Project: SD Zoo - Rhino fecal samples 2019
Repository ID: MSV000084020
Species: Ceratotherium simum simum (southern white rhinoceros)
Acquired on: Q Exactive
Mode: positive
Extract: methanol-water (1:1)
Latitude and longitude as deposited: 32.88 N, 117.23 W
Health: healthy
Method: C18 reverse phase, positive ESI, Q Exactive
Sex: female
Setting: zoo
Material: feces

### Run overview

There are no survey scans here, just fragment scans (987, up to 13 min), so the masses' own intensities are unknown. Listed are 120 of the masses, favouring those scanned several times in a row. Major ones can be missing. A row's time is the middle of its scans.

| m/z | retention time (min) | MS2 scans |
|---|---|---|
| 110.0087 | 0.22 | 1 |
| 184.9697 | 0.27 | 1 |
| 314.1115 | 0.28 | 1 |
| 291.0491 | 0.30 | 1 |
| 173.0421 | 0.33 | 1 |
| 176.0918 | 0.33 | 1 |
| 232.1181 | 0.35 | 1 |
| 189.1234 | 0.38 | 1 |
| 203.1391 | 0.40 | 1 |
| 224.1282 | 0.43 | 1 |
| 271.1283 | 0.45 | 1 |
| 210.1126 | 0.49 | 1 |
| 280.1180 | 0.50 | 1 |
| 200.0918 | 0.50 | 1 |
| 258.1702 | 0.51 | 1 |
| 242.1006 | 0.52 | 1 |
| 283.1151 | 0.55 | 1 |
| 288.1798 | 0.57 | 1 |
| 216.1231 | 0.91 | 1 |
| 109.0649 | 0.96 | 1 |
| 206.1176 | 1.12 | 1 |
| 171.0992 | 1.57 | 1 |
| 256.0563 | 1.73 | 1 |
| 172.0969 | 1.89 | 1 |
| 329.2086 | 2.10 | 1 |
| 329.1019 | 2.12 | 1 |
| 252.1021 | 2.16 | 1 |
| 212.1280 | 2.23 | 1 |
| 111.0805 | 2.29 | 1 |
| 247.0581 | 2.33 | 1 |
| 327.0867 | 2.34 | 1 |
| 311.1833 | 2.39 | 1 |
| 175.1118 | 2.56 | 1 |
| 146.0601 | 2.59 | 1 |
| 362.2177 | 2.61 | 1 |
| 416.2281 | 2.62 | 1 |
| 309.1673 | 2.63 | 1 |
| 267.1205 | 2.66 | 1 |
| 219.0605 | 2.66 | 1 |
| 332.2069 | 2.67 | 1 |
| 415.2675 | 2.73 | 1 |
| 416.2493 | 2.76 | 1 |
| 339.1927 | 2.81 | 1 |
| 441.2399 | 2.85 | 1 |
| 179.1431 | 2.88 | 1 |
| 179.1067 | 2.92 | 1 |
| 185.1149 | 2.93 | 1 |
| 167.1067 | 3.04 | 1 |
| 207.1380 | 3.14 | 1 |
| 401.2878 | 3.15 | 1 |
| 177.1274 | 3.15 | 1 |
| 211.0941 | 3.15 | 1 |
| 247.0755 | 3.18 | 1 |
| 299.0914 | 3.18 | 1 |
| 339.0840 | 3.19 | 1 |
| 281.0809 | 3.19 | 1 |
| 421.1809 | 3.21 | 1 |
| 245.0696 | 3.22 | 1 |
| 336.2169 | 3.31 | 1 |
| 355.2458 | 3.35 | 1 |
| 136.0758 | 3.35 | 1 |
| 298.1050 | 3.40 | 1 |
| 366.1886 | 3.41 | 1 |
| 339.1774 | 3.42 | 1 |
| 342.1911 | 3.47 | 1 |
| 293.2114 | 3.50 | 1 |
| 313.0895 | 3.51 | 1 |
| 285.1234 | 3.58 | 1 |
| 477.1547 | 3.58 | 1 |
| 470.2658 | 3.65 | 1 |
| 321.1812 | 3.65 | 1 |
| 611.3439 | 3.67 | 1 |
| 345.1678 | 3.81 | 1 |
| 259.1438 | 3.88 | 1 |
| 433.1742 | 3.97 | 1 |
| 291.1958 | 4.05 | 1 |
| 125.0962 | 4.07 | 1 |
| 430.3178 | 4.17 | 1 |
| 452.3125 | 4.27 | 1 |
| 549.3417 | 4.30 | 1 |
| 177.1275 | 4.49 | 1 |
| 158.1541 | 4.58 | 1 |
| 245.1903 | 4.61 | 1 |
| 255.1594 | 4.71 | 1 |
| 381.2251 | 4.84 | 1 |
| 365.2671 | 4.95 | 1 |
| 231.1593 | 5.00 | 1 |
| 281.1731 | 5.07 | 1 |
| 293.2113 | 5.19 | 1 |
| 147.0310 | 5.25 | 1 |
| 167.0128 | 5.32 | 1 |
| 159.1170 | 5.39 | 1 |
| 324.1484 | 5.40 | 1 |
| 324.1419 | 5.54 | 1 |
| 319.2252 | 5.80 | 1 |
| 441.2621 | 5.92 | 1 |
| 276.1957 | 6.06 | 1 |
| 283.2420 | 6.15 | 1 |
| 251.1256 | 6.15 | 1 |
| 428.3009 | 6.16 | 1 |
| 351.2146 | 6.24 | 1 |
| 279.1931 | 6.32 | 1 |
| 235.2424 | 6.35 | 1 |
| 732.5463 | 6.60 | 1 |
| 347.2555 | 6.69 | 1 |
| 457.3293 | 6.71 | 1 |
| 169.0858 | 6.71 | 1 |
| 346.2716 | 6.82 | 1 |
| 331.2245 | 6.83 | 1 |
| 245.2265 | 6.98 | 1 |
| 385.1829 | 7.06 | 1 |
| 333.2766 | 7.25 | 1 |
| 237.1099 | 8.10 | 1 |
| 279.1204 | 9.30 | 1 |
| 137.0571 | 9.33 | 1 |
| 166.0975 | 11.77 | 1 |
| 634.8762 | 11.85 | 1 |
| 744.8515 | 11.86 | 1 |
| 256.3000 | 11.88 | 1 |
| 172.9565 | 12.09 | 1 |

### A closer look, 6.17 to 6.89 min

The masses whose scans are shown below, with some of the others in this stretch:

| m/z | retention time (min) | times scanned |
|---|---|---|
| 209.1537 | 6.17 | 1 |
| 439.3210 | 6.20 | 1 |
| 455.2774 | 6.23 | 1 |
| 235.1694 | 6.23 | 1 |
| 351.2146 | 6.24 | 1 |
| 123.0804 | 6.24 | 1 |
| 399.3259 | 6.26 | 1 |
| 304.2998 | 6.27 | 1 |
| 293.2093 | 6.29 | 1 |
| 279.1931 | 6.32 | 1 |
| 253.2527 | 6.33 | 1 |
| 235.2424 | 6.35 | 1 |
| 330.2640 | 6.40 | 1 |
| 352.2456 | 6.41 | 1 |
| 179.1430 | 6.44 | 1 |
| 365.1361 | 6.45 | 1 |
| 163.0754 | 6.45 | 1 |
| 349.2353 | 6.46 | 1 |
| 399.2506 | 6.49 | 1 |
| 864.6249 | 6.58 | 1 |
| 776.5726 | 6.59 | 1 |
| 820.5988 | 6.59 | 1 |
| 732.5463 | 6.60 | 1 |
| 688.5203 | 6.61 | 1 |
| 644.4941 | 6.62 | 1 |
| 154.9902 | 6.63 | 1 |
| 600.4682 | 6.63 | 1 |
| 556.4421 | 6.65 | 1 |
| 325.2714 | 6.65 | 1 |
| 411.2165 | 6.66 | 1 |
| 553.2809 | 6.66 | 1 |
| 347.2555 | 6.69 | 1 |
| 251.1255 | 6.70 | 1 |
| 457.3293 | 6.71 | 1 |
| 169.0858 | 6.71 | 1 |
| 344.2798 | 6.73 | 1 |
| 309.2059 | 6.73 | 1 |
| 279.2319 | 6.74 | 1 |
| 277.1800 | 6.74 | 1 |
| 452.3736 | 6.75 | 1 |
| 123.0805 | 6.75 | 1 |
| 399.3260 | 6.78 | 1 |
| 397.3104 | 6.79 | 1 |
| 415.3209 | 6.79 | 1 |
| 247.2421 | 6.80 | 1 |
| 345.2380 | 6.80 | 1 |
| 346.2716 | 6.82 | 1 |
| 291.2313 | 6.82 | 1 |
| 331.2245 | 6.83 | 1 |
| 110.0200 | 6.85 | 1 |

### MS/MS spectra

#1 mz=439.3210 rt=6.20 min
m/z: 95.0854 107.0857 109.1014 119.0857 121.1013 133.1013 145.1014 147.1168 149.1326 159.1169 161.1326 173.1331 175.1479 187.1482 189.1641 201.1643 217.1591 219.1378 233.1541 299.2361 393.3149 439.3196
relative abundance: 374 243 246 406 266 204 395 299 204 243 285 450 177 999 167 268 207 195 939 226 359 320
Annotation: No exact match. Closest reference: a known compound, CC(=CCCC(C)C1CCC2(C)C3=CCC4C(C)(C)C(=O)CCC4(C)C3CCC12C)C(=O)O ([M+H-H2O]+ 437.3414), shifted by +1.9793 (+O -CH2). (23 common, 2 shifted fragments) Ion formula C29H43O3+. The formula is firmer than the structure.
Annotated peaks:
  95.0854 C7H11+
  107.0857 C8H11+
  109.1014 C8H13+
  119.0857 C9H11+
  121.1013 C9H13+
  133.1013 C10H13+
  145.1014 C11H13+
  147.1168 C11H15+
  149.1326 C11H17+
  159.1169 C12H15+
  161.1326 C12H17+
  173.1331 C13H17+
  175.1479 C13H19+
  187.1482 C14H19+
  189.1641 C14H21+
  201.1643 C15H21+
  217.1591 C15H21O+
  439.3196 C29H43O3+ (precursor)

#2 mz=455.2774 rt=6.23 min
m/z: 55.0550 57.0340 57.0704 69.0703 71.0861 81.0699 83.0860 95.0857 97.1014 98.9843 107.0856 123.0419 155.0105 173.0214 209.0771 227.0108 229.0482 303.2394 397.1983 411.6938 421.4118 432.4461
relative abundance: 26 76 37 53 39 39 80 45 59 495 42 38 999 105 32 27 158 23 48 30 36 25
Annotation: Tentatively the lipid LPG O-15:1 (C21H43O8P, [M+H]+).
Annotated peaks:
  57.0340 C3H5O+
  69.0703 C5H9+
  83.0860 C6H11+
  95.0857 C7H11+
  97.1014 C7H13+
  98.9843 H4O4P+
  107.0856 C8H11+
  155.0105 C3H8O5P+
  173.0214 C3H10O6P+
  229.0482 C6H14O7P+
  397.1983 C17H34O8P+ (loss of C4H10)

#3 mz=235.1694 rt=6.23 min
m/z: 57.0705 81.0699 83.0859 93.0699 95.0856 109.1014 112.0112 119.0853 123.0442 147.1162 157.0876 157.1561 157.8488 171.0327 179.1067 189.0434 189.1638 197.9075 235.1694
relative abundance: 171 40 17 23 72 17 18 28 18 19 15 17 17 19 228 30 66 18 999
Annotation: Likely 3,5-Ditert-butyl-4-hydroxybenzaldehyde, CC(C)(C)c1cc(C=O)cc(C(C)(C)C)c1O (C15H22O2, [M+H]+).
Ranked candidates for C15H22O2 [M+H]+:
  3,5-Ditert-butyl-4-hydroxybenzaldehyde, CC(C)(C)c1cc(C=O)cc(C(C)(C)C)c1O (0.78)
  3,5-Di-tert-butylsalicylaldehyde, CC(C)(C)c1cc(C=O)c(O)c(C(C)(C)C)c1 (0.09)
  none of these (0.13)
Annotated peaks:
  57.0705 C4H9+ (loss of C11H14O2)
  81.0699 C6H9+ (loss of C9H14O2)
  83.0859 C6H11+ (loss of C9H12O2)
  93.0699 C7H9+ (loss of C8H14O2)
  95.0856 C7H11+ (loss of C8H12O2)
  109.1014 C8H13+ (loss of C7H10O2)
  119.0853 C9H11+ (loss of C6H12O2)
  123.0442 C7H7O2+ (loss of C8H16)
  147.1162 C11H15+ (loss of C4H8O2)
  179.1067 C11H15O2+ (loss of C4H8)
  189.1638 C14H21+ (loss of CH2O2)
  235.1694 C15H23O2+ (precursor)

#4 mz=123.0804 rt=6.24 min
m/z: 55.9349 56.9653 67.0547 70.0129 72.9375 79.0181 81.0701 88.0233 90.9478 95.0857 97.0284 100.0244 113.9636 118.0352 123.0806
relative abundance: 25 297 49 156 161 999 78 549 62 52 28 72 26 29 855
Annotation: C8H11O+; most likely C8H10O as [M+H]+. No structure assigned.

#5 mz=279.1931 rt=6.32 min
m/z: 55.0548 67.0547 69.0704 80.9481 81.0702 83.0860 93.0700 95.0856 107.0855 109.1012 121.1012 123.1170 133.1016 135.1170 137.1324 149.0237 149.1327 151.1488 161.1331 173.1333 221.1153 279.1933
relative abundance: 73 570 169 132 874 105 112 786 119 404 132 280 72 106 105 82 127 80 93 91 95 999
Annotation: Best ion formula, uncertain: C15H28NaO3+.
Annotated peaks:
  55.0548 C4H7+
  67.0547 C5H7+
  69.0704 C5H9+
  81.0702 C6H9+ (loss of C9H19NaO3)
  83.0860 C6H11+ (loss of C9H17NaO3)
  93.0700 C7H9+
  95.0856 C7H11+ (loss of C8H17NaO3)
  107.0855 C8H11+
  109.1012 C8H13+ (loss of C7H15NaO3)
  121.1012 C9H13+
  123.1170 C9H15+ (loss of C6H13NaO3)
  133.1016 C10H13+
  135.1170 C10H15+
  137.1324 C10H17+ (loss of C5H11NaO3)
  149.1327 C11H17+
  151.1488 C11H19+ (loss of C4H9NaO3)
  161.1331 C12H17+
  173.1333 C13H17+
  221.1153 C11H18NaO3+ (loss of C4H10)
  279.1933 C15H28NaO3+ (precursor)

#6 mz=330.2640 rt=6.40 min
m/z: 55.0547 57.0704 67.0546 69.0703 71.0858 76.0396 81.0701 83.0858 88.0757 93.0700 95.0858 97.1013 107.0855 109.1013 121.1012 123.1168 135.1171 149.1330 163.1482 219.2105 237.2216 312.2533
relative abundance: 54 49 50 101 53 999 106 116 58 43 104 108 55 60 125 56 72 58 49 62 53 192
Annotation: C18H35NO4, seen as [M+H]+. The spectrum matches 3-hydroxyhexadecanoyl glycine, C(C)CCCCCCCCCCCC(O)CC(=O)NCC(=O)O (MSI level 2). Branching and double-bond position are not determined by this spectrum. Compound class: Organic acids and derivatives / Carboxylic acids and derivatives.
Annotated peaks:
  55.0547 C4H7+
  57.0704 C4H9+
  67.0546 C5H7+
  69.0703 C5H9+
  71.0858 C5H11+
  76.0396 C2H6NO2+
  81.0701 C6H9+
  83.0858 C6H11+
  93.0700 C7H9+
  95.0858 C7H11+
  97.1013 C7H13+
  107.0855 C8H11+
  109.1013 C8H13+
  121.1012 C9H13+
  123.1168 C9H15+
  135.1171 C10H15+
  149.1330 C11H17+
  163.1482 C12H19+
  219.2105 C16H27+
  237.2216 C16H29O+ (loss of C2H7NO3)
  312.2533 C18H34NO3+ (loss of H2O)

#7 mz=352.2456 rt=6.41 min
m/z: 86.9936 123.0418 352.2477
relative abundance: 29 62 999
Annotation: Elutes with scan 6, and together they fit one molecule, C18H35NO4, as [M+H]+ there and [M+Na]+ here. That would make the ion C18H35NNaO4+.
Ranked candidates for C18H35NO4 [M+Na]+:
  2-(dodecoxycarbonylamino)-3-methylbutanoic acid, CCCCCCCCCCCCOC(=O)NC(C(=O)O)C(C)C (0.27)
  Thr-C14:0, CCCCCCCCCCCCCC(=O)NC(C(=O)O)C(C)O (0.04)
  none of these (0.69)
Annotated peaks:
  123.0418 C5H8NaO2+
  352.2477 C18H35NNaO4+ (precursor)

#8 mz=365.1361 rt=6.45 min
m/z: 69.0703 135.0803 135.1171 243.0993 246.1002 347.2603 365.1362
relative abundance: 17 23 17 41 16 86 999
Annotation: Best ion formula, uncertain: C20H22NaO5+. This scan alone may not settle the call.

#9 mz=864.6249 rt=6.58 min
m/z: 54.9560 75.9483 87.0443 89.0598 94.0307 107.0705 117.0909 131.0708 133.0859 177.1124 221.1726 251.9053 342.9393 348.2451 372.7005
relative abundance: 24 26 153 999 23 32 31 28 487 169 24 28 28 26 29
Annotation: C42H90NO16+; most likely C42H86O16 as [M+NH4]+. No structure assigned. Likely class: Organooxygen compounds.
Annotated peaks:
  87.0443 C4H7O2+
  89.0598 C4H9O2+
  133.0859 C6H13O3+
  177.1124 C8H17O4+

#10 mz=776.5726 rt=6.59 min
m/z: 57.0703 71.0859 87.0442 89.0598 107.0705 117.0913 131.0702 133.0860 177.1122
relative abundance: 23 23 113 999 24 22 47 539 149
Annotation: Best ion formula, uncertain: C38H82NO14+. Likely class: Organooxygen compounds.
Ranked candidates for C38H78O14 [M+NH4]+:
  CCCCCCCCCCCCOCCOCCOCCOCCOCCOCCOCCOCCOCCOCCOCCOCCOCCO (0.42)
  none of these (0.58)
Annotated peaks:
  87.0442 C4H7O2+
  89.0598 C4H9O2+
  131.0702 C6H11O3+
  133.0860 C6H13O3+
  177.1122 C8H17O4+

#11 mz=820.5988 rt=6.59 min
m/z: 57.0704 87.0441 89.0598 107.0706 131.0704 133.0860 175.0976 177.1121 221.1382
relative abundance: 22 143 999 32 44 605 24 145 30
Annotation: Best ion formula, uncertain: C40H86NO15+.
Ranked candidates for C40H82O15 [M+NH4]+:
  CCCCCCCCCCCCOCCOCCOCCOCCOCCOCCOCCOCCOCCOCCOCCOCCOCCOCCO (0.50)
  none of these (0.50)
Annotated peaks:
  87.0441 C4H7O2+
  89.0598 C4H9O2+
  131.0704 C6H11O3+
  133.0860 C6H13O3+
  177.1121 C8H17O4+

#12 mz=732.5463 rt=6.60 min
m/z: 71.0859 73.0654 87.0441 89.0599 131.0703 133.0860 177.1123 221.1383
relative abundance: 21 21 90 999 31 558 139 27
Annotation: [M+NH4]+ of C36H74O13; a weak lead is CCCCCCCCCCCCOCCOCCOCCOCCOCCOCCOCCOCCOCCOCCOCCOCCO or something close to it. Likely class: Organooxygen compounds.
Annotated peaks:
  87.0441 C4H7O2+
  89.0599 C4H9O2+
  133.0860 C6H13O3+
  177.1123 C8H17O4+

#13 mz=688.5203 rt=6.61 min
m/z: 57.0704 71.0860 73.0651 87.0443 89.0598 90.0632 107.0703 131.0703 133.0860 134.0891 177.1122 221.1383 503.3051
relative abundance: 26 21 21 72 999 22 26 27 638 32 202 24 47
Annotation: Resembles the [M+NH4]+ spectrum of Polidocanol (CCCCCCCCCCCCOCCOCCOCCOCCOCCOCCOCCOCCOCCO, m/z 600.4681); the precursor differs by +C4H8O2. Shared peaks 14, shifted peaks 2. Ion C34H74NO12+, neutral C34H70O12. The scaffold is a hypothesis.
Annotated peaks:
  57.0704 C4H9+
  71.0860 C5H11+
  73.0651 C4H9O+
  87.0443 C4H7O2+
  89.0598 C4H9O2+
  107.0703 C4H11O3+
  131.0703 C6H11O3+
  133.0860 C6H13O3+
  177.1122 C8H17O4+
  221.1383 C10H21O5+

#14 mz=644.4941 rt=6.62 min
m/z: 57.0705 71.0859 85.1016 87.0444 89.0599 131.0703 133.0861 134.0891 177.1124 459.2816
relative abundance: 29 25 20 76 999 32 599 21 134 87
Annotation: C32H70NO11+; most likely C32H66O11 as [M+NH4]+. No structure assigned. Likely class: Organooxygen compounds.
Ranked candidates for C32H66O11 [M+NH4]+:
  CCCCCCCCCCCCOCCOCCOCCOCCOCCOCCOCCOCCOCCOCCO (0.37)
  CC(C)CC(C)CC(CC(C)C)OCCOCCOCCOCCOCCOCCOCCOCCOCCOCCO (0.06)
  CCCCCCCCCCC(C)OCCOCCOCCOCCOCCOCCOCCOCCOCCOCCO (in silico) (0.04)
  none of these (0.53)
Annotated peaks:
  87.0444 C4H7O2+
  89.0599 C4H9O2+
  133.0861 C6H13O3+
  177.1124 C8H17O4+
  459.2816 C20H43O11+ (loss of C12H27N)

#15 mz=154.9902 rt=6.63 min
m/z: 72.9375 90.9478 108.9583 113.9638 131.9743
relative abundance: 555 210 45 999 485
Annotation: Likely inorganic or metal-containing ion.

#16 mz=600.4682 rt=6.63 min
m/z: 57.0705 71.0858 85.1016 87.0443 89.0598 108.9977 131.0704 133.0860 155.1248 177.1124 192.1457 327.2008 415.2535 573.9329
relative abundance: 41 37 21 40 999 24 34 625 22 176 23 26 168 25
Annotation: [M+NH4]+ of C30H62O10; probably Polidocanol, CCCCCCCCCCCCOCCOCCOCCOCCOCCOCCOCCOCCOCCO or a near isomer. Likely class: Organooxygen compounds.
Annotated peaks:
  57.0705 C4H9+
  87.0443 C4H7O2+
  89.0598 C4H9O2+
  133.0860 C6H13O3+
  177.1124 C8H17O4+
  415.2535 C18H39O10+ (loss of C12H27N)

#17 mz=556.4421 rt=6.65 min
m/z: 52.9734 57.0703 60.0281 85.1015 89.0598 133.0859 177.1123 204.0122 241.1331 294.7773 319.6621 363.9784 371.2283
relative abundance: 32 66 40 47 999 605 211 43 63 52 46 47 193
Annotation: [M+NH4]+ of C28H58O9; probably Octaethylene glycol monododecyl ether, CCCCCCCCCCCCOCCOCCOCCOCCOCCOCCOCCOCCO or a near isomer. Likely class: Organooxygen compounds.
Annotated peaks:
  57.0703 C4H9+
  85.1015 C6H13+
  89.0598 C4H9O2+
  133.0859 C6H13O3+
  177.1123 C8H17O4+
  371.2283 C16H35O9+ (loss of C12H27N)

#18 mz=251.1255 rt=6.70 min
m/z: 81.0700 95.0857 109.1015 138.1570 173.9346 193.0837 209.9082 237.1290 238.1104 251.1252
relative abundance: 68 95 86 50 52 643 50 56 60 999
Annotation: Best ion formula, uncertain: C12H20NaO4+.
Annotated peaks:
  81.0700 C6H9+ (loss of C6H11NaO4)
  95.0857 C7H11+ (loss of C5H9NaO4)
  109.1015 C8H13+ (loss of C4H7NaO4)
  193.0837 C9H14NaO3+ (loss of C3H6O)
  251.1252 C12H20NaO4+ (precursor)

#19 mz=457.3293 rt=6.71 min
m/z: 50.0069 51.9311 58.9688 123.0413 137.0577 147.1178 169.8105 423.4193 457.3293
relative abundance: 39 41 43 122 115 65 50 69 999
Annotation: Best ion formula, uncertain: C27H46NaO4+. This scan alone may not settle the call.
Annotated peaks:
  123.0413 C5H8NaO2+
  137.0577 C6H10NaO2+
  147.1178 C11H15+
  457.3293 C27H46NaO4+ (precursor)

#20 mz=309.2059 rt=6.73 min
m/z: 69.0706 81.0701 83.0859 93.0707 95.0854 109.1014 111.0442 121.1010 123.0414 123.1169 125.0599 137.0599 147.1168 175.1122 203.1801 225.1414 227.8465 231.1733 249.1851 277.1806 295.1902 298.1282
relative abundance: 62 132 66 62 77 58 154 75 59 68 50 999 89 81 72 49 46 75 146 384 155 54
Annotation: C18H29O4+; most likely C18H28O4 as [M+H]+. No structure assigned.
Annotated peaks:
  69.0706 C5H9+
  81.0701 C6H9+
  83.0859 C6H11+
  93.0707 C7H9+
  95.0854 C7H11+
  109.1014 C8H13+
  111.0442 C6H7O2+ (loss of C12H22O2)
  121.1010 C9H13+ (loss of C9H16O4)
  123.1169 C9H15+ (loss of C9H14O4)
  125.0599 C7H9O2+ (loss of C11H20O2)
  137.0599 C8H9O2+ (loss of C10H20O2)
  147.1168 C11H15+ (loss of C7H14O4)
  175.1122 C12H15O+ (loss of C6H14O3)
  203.1801 C15H23+ (loss of C3H6O4)
  249.1851 C16H25O2+ (loss of C2H4O2)
  277.1806 C17H25O3+ (loss of CH4O)
  295.1902 C17H27O4+ (loss of CH2)

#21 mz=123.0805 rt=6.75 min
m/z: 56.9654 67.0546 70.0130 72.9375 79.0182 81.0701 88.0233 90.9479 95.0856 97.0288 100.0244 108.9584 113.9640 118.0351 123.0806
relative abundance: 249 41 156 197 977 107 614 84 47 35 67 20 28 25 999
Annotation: C8H11O+; most likely C8H10O as [M+H]+. No structure assigned.

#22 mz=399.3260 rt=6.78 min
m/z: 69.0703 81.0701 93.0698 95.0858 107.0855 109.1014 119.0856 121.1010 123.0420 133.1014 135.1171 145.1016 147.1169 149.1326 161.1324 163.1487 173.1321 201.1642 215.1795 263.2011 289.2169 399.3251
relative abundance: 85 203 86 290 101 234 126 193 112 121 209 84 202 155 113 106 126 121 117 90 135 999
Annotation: Ion formula C27H43O2+; adduct and structure open. Likely class: Steroids and steroid derivatives. Possibly formed in the source.
Annotated peaks:
  69.0703 C5H9+
  81.0701 C6H9+
  93.0698 C7H9+
  95.0858 C7H11+
  107.0855 C8H11+
  109.1014 C8H13+
  119.0856 C9H11+
  121.1010 C9H13+
  133.1014 C10H13+
  135.1171 C10H15+
  145.1016 C11H13+
  147.1169 C11H15+
  149.1326 C11H17+
  161.1324 C12H17+
  163.1487 C12H19+
  173.1321 C13H17+
  201.1642 C15H21+ (loss of C12H22O2)
  215.1795 C16H23+ (loss of C11H20O2)
  263.2011 C17H27O2+ (loss of C10H16)
  289.2169 C19H29O2+ (loss of C8H14)
  399.3251 C27H43O2+ (precursor)

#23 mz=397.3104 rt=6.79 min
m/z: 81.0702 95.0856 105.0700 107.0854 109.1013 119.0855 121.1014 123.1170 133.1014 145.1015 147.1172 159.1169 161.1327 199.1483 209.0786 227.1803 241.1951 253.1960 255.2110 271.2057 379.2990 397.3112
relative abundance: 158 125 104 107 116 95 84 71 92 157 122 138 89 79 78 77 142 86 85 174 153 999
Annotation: Ion formula C27H41O2+; adduct and structure open. Likely class: Steroids and steroid derivatives.
Annotated peaks:
  81.0702 C6H9+
  95.0856 C7H11+
  105.0700 C8H9+
  107.0854 C8H11+
  109.1013 C8H13+
  119.0855 C9H11+
  121.1014 C9H13+
  123.1170 C9H15+
  133.1014 C10H13+
  145.1015 C11H13+
  147.1172 C11H15+
  159.1169 C12H15+
  161.1327 C12H17+
  199.1483 C15H19+ (loss of C12H22O2)
  227.1803 C17H23+ (loss of C10H18O2)
  241.1951 C18H25+ (loss of C9H16O2)
  253.1960 C19H25+ (loss of C8H16O2)
  255.2110 C19H27+ (loss of C8H14O2)
  271.2057 C19H27O+ (loss of C8H14O)
  379.2990 C27H39O+ (loss of H2O)
  397.3112 C27H41O2+ (precursor)

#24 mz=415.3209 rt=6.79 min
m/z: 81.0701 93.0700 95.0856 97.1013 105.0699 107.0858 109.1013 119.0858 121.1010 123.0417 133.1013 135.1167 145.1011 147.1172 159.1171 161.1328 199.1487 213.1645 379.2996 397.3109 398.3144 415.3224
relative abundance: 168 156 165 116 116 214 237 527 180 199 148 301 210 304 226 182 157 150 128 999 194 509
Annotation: Ion formula C27H43O3+; adduct and structure open. Likely class: Steroids and steroid derivatives.
Annotated peaks:
  81.0701 C6H9+
  93.0700 C7H9+
  95.0856 C7H11+
  97.1013 C7H13+
  105.0699 C8H9+
  107.0858 C8H11+
  109.1013 C8H13+
  119.0858 C9H11+
  121.1010 C9H13+
  133.1013 C10H13+
  135.1167 C10H15+
  145.1011 C11H13+
  147.1172 C11H15+
  159.1171 C12H15+
  161.1328 C12H17+
  199.1487 C15H19+
  213.1645 C16H21+
  379.2996 C27H39O+ (loss of 2 H2O)
  397.3109 C27H41O2+ (loss of H2O)
  415.3224 C27H43O3+ (precursor)

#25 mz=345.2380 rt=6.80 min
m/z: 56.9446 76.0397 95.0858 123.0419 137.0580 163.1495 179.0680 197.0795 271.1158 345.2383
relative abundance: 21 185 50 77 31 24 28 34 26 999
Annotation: Small ions: 95.0858 C7H11+, 76.0397 C2H6NO2+. Formula: undetermined. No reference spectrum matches.

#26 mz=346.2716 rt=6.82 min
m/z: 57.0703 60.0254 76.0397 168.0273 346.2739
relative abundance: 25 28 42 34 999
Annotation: Tentatively the lipid NAE 18:2 (C20H37NO2, [M+Na]+). Another ion of the same compound would help confirm this.
Annotated peaks:
  57.0703 C4H9+
  76.0397 C2H6NO2+
  346.2739 C20H37NNaO2+ (precursor)

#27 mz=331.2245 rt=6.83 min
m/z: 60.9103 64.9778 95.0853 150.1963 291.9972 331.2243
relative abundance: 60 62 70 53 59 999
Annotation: Best ion formula, uncertain: C19H32NaO3+. Another ion of the same compound would help confirm this.

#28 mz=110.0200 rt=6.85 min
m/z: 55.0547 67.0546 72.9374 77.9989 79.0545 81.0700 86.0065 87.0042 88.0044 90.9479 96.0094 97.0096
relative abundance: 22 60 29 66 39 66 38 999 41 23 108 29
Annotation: Formula: undetermined. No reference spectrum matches.

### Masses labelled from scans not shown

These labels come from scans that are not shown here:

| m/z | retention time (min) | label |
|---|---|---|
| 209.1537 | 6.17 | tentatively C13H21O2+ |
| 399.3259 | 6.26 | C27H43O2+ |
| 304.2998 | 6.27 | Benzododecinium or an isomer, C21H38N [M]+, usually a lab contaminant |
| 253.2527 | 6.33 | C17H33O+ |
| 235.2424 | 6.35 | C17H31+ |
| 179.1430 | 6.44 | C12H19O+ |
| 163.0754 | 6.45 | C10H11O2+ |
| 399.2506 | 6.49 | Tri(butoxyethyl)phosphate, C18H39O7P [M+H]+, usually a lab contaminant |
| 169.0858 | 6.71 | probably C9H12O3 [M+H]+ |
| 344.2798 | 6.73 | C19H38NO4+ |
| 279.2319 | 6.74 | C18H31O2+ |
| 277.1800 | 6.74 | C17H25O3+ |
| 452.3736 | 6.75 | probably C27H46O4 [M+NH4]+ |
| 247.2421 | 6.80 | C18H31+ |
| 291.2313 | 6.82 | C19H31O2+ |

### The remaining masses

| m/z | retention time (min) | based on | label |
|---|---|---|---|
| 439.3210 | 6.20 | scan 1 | C29H43O3+ |
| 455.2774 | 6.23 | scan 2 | tentatively LPG O-15:1, C21H43O8P [M+H]+ |
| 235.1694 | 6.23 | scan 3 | likely 3,5-Ditert-butyl-4-hydroxybenzaldehyde, C15H22O2 [M+H]+, usually a lab contaminant |
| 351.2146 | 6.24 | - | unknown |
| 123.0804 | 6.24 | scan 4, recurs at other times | probably C8H10O [M+H]+ (perhaps background, or a peak's tail) |
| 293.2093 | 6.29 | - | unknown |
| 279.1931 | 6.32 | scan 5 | tentatively C15H28NaO3+ |
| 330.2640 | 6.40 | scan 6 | putatively 3-hydroxyhexadecanoyl glycine or an isomer, C18H35NO4 [M+H]+ |
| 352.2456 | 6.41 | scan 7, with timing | probably [M+Na]+ of the molecule that gives 330.2640 (putatively 3-hydroxyhexadecanoyl glycine or an isomer) |
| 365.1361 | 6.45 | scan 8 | tentatively C20H22NaO5+ |
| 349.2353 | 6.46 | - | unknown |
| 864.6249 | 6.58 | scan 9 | probably C42H86O16 [M+NH4]+, in a PEG-type series, so probably a contaminant |
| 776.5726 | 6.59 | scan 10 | tentatively C38H82NO14+, in a PEG-type series, so probably a contaminant |
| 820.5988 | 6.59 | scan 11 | tentatively C40H86NO15+, in a PEG-type series, so probably a contaminant |
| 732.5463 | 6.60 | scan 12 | tentatively CCCCCCCCCCCCOCCOCCOCCOCCOCCOCCOCCOCCOCCOCCOCCOCCO or an isomer, C36H74O13 [M+NH4]+, usually a lab contaminant |
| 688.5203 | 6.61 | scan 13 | probably C34H70O12 [M+NH4]+, in a PEG-type series, so probably a contaminant |
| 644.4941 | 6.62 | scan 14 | probably C32H66O11 [M+NH4]+, in a PEG-type series, so probably a contaminant |
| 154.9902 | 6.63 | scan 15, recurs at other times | probably an inorganic or metal-containing ion (perhaps background, or a peak's tail) |
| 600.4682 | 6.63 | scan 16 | likely Polidocanol or an isomer, C30H62O10 [M+NH4]+, usually a lab contaminant |
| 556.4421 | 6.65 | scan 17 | likely Octaethylene glycol monododecyl ether or an isomer, C28H58O9 [M+NH4]+, usually a lab contaminant |
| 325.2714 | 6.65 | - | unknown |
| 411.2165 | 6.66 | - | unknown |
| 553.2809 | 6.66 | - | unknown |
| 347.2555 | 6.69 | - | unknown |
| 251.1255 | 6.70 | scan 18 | tentatively C12H20NaO4+ |
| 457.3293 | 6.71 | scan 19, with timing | probably [M+Na]+ of the molecule that gives 452.3736 (C27H46O4) |
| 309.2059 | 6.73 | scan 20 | probably C18H28O4 [M+H]+ |
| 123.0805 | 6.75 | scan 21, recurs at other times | probably C8H10O [M+H]+ (perhaps background, or a peak's tail) |
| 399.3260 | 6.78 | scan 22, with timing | probably [M+H-2H2O]+ of the molecule that gives 452.3736 (C27H46O4) |
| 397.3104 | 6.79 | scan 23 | C27H41O2+ |
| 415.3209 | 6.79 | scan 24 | C27H43O3+ |
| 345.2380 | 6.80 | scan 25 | unknown |
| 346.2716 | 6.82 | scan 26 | tentatively NAE 18:2, C20H37NO2 [M+Na]+ |
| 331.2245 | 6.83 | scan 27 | tentatively C19H32NaO3+ |
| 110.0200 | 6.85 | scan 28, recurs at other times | unknown (perhaps background, or a peak's tail) |

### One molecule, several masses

- At 6.40 min, 2 masses probably come from one molecule, putatively 3-hydroxyhexadecanoyl glycine or an isomer (C18H35NO4): 330.2640 [M+H]+ and 352.2456 [M+Na]+.
- At 6.75 min, 3 masses probably come from one molecule, C27H46O4: 452.3736 [M+NH4]+, 457.3293 [M+Na]+ and 399.3260 [M+H-2H2O]+.